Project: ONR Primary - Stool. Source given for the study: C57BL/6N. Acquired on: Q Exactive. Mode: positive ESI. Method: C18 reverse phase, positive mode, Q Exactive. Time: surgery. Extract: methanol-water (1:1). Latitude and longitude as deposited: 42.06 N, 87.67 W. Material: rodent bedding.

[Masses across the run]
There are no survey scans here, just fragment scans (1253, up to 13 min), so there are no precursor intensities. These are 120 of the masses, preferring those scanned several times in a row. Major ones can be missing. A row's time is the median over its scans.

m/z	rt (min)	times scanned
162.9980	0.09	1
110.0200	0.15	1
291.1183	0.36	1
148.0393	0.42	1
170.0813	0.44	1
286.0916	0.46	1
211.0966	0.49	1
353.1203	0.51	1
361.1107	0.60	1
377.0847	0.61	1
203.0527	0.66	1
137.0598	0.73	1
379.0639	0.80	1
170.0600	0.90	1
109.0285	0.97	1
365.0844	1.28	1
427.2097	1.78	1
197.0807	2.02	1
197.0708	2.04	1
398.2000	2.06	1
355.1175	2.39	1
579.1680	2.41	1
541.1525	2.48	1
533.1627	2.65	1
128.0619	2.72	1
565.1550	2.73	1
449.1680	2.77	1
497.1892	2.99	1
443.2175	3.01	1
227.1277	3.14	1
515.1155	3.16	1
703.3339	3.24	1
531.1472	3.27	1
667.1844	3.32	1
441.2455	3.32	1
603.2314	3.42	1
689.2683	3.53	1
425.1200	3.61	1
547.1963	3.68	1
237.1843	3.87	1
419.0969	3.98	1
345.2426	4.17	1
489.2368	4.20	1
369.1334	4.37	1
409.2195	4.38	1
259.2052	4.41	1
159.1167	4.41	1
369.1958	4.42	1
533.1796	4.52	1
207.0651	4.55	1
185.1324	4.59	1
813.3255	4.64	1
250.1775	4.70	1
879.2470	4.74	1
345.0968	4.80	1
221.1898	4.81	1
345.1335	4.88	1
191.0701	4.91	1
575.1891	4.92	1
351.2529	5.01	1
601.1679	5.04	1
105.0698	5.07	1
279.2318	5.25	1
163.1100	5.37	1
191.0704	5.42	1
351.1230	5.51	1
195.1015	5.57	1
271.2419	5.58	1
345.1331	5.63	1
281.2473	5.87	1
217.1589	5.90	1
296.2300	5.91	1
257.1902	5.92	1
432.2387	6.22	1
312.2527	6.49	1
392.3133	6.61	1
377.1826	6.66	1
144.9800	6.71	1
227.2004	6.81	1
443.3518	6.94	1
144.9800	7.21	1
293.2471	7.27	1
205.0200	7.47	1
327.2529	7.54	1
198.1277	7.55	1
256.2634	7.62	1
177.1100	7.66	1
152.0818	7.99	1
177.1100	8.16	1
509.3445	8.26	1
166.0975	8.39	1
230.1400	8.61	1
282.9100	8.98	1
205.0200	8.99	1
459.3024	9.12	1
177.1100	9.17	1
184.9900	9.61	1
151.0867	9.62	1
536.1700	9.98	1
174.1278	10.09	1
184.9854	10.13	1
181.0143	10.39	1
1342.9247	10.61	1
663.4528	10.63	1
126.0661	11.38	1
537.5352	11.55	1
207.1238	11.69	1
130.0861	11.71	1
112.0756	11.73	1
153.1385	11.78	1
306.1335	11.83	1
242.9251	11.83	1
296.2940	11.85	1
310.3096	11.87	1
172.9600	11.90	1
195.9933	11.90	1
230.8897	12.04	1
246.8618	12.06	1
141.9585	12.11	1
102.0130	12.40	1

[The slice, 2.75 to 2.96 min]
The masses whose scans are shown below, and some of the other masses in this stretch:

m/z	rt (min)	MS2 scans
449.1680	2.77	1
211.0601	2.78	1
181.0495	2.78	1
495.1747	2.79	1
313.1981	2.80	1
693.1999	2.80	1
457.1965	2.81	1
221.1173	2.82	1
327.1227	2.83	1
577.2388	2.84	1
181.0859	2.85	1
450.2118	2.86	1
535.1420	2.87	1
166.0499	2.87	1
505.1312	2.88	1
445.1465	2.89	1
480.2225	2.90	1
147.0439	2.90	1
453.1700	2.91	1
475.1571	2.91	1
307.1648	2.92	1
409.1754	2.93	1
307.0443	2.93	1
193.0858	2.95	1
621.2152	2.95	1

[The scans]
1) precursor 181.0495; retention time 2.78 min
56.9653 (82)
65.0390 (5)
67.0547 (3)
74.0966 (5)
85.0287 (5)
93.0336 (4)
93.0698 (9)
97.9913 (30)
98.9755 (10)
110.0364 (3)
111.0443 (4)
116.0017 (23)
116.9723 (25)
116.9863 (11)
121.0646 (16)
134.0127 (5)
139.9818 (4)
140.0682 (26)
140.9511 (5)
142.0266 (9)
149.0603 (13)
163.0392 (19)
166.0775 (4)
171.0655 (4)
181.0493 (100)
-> Composition C9H9O4+; not identified further. Some main peaks are unassigned, so the spectrum may be mixed.

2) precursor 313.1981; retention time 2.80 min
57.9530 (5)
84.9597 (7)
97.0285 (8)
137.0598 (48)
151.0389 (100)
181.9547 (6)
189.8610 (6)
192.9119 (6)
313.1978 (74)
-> Small ions: 97.0285 C5H5O2+. Tentative formulas, best first: C15H30NaO5+, score 0.12. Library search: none.

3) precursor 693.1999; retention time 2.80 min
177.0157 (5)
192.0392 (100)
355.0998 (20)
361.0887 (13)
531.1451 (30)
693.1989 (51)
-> Likely formula C30H38O17 ([M+Na]+, ion C30H38NaO17+). Class: Organooxygen compounds.
Peak assignments: 177.0157 C7H6NaO4+ | 192.0392 C8H9NaO4+• | 355.0998 C14H20NaO9+ | 361.0887 C16H18NaO8+ | 693.1989 C30H38NaO17+ precursor
Candidates for C30H38O17 [M+Na]+, with the chance of each: COc1cc(C=CC(=O)OCC2OC(Oc3cc(OC)c(OC4OC(CO)C(O)C(O)C4O)c(OC)c3)C(O)C(O)C2O)ccc1O (in silico) 0.13 | not listed 0.87

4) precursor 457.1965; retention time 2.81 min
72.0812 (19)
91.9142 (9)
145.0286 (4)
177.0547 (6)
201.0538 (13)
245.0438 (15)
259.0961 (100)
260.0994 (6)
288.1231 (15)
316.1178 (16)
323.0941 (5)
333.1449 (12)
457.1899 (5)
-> Tentative composition C24H29N2O7+.
Peak assignments: 72.0812 C4H10N+ | 145.0286 C9H5O2+ | 177.0547 C10H9O3+ | 201.0538 C12H9O3+ | 245.0438 C13H9O5+ | 259.0961 C15H15O4+ | 288.1231 C16H18NO4+ | 316.1178 C17H18NO5+ | 333.1449 C17H21N2O5+

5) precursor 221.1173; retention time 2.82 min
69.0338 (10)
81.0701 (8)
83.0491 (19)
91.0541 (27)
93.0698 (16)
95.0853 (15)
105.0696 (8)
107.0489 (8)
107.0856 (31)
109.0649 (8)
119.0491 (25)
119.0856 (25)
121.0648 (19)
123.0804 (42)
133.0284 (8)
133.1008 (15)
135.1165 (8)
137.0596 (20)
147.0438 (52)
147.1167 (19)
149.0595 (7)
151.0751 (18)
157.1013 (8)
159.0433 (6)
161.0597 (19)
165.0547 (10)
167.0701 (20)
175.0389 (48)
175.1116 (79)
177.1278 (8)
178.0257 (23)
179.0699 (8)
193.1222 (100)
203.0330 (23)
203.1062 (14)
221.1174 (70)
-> Composition C13H17O3+; not identified further.
Peak assignments: 69.0338 C4H5O+ | 81.0701 C6H9+ | 83.0491 C5H7O+ | 91.0541 C7H7+ | 93.0698 C7H9+ | 95.0853 C7H11+ | 105.0696 C8H9+ | 107.0489 C7H7O+ | 107.0856 C8H11+ | 109.0649 C7H9O+ | 119.0491 C8H7O+ | 119.0856 C9H11+ | 121.0648 C8H9O+ | 123.0804 C8H11O+ (C5H6O2 lost) | 133.0284 C8H5O2+ (C5H12O lost) | 133.1008 C10H13+ (C3H4O3 lost) | 135.1165 C10H15+ (C3H2O3 lost) | 137.0596 C8H9O2+ (C5H8O lost) | 147.0438 C9H7O2+ (C4H10O lost) | 147.1167 C11H15+ (C2H2O3 lost) | 149.0595 C9H9O2+ (C4H8O lost) | 151.0751 C9H11O2+ (C4H6O lost) | 157.1013 C12H13+ (CH2O2 + H2O lost) | 159.0433 C10H7O2+ | 161.0597 C10H9O2+ (C3H8O lost) | 165.0547 C9H9O3+ (C4H8 lost) | 167.0701 C9H11O3+ (C4H6 lost) | 175.1116 C12H15O+ (CH2O2 lost) | 177.1278 C12H17O+ (CO2 lost) | 179.0699 C10H11O3+ (C3H6 lost) | 193.1222 C12H17O2+ (CO lost) | 203.1062 C13H15O2+ (H2O lost) | 221.1174 C13H17O3+ precursor

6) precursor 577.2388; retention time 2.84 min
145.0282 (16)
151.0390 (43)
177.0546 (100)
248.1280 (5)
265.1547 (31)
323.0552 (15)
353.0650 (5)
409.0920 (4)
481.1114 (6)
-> Likely formula C28H36N2O11 ([M+H]+, ion C28H37N2O11+).
Peak assignments: 145.0282 C9H5O2+ | 151.0390 C8H7O3+ | 177.0546 C10H9O3+ | 248.1280 C14H18NO3+ | 265.1547 C14H21N2O3+

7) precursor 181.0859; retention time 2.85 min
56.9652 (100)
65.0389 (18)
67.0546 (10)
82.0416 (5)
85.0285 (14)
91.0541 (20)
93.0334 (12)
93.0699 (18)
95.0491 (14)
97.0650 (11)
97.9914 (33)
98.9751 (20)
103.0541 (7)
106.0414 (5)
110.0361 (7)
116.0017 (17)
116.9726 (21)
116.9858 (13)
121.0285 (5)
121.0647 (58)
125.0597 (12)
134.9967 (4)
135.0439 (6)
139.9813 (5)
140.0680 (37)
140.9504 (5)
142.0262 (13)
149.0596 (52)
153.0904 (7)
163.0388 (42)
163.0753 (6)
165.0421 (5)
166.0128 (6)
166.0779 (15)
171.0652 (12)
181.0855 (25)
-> Composition C10H13O3+; not identified further.

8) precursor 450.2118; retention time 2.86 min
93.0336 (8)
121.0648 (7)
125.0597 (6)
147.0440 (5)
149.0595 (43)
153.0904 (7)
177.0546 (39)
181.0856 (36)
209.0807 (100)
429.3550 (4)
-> Likely formula C23H28O8 ([M+NH4]+, ion C23H32NO8+).
Peak assignments: 93.0336 C6H5O+ | 121.0648 C8H9O+ | 125.0597 C7H9O2+ | 147.0440 C9H7O2+ | 149.0595 C9H9O2+ | 153.0904 C9H13O2+ | 177.0546 C10H9O3+ | 181.0856 C10H13O3+ | 209.0807 C11H13O4+

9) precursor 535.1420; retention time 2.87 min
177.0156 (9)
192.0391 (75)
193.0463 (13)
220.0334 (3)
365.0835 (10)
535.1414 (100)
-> Tentatively COc1cc(C(=O)OCC2OC(Oc3c(OC)cc(O)cc3OC)C(O)C(O)C2O)cc(OC)c1O or a related isomer (C23H28O13, [M+Na]+). Class: Tannins.
Peak assignments: 177.0156 C7H6NaO4+ | 192.0391 C8H9NaO4+• | 193.0463 C8H10NaO4+ | 365.0835 C15H18NaO9+ | 535.1414 C23H28NaO13+ precursor
Candidates for C23H28O13 [M+Na]+, with the chance of each: COc1cc(C(=O)OCC2OC(Oc3c(OC)cc(O)cc3OC)C(O)C(O)C2O)cc(OC)c1O 0.19 | COc1cc(C(=O)OCC2OC(Oc3cc(O)c(OC)c(OC)c3)C(O)C(O)C2O)cc(OC)c1O 0.09 | COc1cc(OC2OC(COC(=O)c3cc(OC)c(O)c(OC)c3)C(O)C(O)C2O)cc(OC)c1O (in silico) 0.06 | not listed 0.66

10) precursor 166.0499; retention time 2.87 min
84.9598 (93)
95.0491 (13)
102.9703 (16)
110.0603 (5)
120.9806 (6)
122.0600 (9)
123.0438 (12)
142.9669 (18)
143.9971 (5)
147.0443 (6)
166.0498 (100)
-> Probably not a sample metabolite as such: calcium adduct ion, CaC2H12N3O3+.

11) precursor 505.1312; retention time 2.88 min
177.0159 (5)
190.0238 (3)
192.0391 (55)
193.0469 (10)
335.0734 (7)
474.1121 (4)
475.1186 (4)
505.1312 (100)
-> Likely formula C22H26O12 ([M+Na]+, ion C22H26NaO12+). Class: Organooxygen compounds.
Peak assignments: 177.0159 C7H6NaO4+ | 192.0391 C8H9NaO4+• | 193.0469 C8H10NaO4+ | 335.0734 C14H16NaO8+ | 505.1312 C22H26NaO12+ precursor

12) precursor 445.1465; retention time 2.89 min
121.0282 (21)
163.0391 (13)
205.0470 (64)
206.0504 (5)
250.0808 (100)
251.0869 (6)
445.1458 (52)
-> Likely formula C21H26O9 ([M+Na]+, ion C21H26NaO9+).
Peak assignments: 121.0282 C7H5O2+ | 163.0391 C9H7O3+ | 205.0470 C9H10NaO4+ | 250.0808 C11H15NaO5+• | 445.1458 C21H26NaO9+ precursor

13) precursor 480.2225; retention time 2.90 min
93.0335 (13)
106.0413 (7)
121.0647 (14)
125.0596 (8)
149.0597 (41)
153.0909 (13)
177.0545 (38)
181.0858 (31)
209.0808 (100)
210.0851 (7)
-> Likely formula C24H30O9 ([M+NH4]+, ion C24H34NO9+).
Peak assignments: 93.0335 C6H5O+ | 121.0647 C8H9O+ | 125.0596 C7H9O2+ | 149.0597 C9H9O2+ | 153.0909 C9H13O2+ | 177.0545 C10H9O3+ | 181.0858 C10H13O3+ | 209.0808 C11H13O4+

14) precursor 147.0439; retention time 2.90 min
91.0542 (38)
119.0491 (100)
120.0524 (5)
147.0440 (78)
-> Composition C9H7O2+; not identified further.
Peak assignments: 91.0542 C7H7+ (C2O2 lost) | 119.0491 C8H7O+ (CO lost) | 147.0440 C9H7O2+ precursor

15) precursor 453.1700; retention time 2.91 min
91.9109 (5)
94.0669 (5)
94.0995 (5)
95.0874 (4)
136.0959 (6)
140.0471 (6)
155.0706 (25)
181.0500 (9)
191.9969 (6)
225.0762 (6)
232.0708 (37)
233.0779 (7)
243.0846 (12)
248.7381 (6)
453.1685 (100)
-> Small ions: 155.0706 C8H11O3+. No formula scored well. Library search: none.

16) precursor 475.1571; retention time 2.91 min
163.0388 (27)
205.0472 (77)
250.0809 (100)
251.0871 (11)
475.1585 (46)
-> Likely formula C22H28O10 ([M+Na]+, ion C22H28NaO10+).
Peak assignments: 163.0388 C9H7O3+ | 205.0472 C9H10NaO4+ | 250.0809 C11H15NaO5+• | 475.1585 C22H28NaO10+ precursor

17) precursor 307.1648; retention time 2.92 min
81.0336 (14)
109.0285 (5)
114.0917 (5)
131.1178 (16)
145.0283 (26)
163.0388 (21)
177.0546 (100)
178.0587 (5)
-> [M+H]+ of C16H22N2O4; best candidate, uncertain: COc1cc(C=CC(=O)NCCCCNC(C)=O)ccc1O. Class: Cinnamic acids and derivatives.
Peak assignments: 81.0336 C5H5O+ | 109.0285 C6H5O2+ | 114.0917 C6H12NO+ | 131.1178 C6H15N2O+ | 145.0283 C9H5O2+ | 163.0388 C9H7O3+ | 177.0546 C10H9O3+
Candidates for C16H22N2O4 [M+H]+, with the chance of each: COc1cc(C=CC(=O)NCCCCNC(C)=O)ccc1O 0.61 | not listed 0.39

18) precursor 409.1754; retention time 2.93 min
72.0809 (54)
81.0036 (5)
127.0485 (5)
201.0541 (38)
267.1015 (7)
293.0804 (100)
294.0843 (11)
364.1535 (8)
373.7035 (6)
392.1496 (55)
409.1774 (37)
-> Composition C23H25N2O5+; not identified further.
Peak assignments: 72.0809 C4H10N+ | 201.0541 C12H9O3+ | 267.1015 C17H15O3+ | 293.0804 C18H13O4+ | 364.1535 C22H22NO4+ (CH3NO lost) | 392.1496 C23H22NO5+ (NH3 lost) | 409.1774 C23H25N2O5+ precursor

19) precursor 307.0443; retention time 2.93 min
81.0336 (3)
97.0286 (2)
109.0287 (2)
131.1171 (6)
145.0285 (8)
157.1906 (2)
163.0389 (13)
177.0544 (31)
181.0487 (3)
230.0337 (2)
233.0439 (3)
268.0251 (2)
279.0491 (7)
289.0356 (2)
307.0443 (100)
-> Tentative composition C14H11O8+.
Peak assignments: 81.0336 C5H5O+ | 97.0286 C5H5O2+ | 109.0287 C6H5O2+ | 145.0285 C9H5O2+ | 163.0389 C9H7O3+ | 177.0544 C10H9O3+ | 233.0439 C12H9O5+ (C2H2O3 lost) | 279.0491 C13H11O7+ (CO lost) | 307.0443 C14H11O8+ precursor

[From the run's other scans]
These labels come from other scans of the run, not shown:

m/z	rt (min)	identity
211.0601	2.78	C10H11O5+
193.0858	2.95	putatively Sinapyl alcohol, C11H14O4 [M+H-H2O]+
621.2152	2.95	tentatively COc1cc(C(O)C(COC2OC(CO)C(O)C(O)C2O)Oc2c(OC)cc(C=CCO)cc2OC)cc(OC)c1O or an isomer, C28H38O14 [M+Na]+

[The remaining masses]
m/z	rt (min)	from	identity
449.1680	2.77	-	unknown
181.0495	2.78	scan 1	probably C9H9O4+ (the spectrum may be mixed)
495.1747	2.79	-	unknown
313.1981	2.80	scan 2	unknown
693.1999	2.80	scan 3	probably C30H38O17 [M+Na]+
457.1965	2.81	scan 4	tentatively C24H29N2O7+
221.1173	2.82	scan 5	C13H17O3+
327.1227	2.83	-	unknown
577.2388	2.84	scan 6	probably C28H36N2O11 [M+H]+
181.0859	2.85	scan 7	probably C10H13O3+
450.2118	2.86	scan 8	probably C23H28O8 [M+NH4]+
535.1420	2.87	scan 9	tentatively COc1cc(C(=O)OCC2OC(Oc3c(OC)cc(O)cc3OC)C(O)C(O)C2O)cc(OC)c1O or an isomer, C23H28O13 [M+Na]+
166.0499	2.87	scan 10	probably a calcium adduct ion
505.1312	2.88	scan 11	probably C22H26O12 [M+Na]+
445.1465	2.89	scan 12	probably C21H26O9 [M+Na]+
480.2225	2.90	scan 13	probably C24H30O9 [M+NH4]+
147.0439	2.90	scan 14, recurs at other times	C9H7O2+ (perhaps background, or a peak's tail)
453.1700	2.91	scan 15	unknown
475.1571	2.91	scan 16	probably C22H28O10 [M+Na]+
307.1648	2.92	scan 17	tentatively COc1cc(C=CC(=O)NCCCCNC(C)=O)ccc1O, C16H22N2O4 [M+H]+
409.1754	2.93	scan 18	C23H25N2O5+
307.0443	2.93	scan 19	tentatively C14H11O8+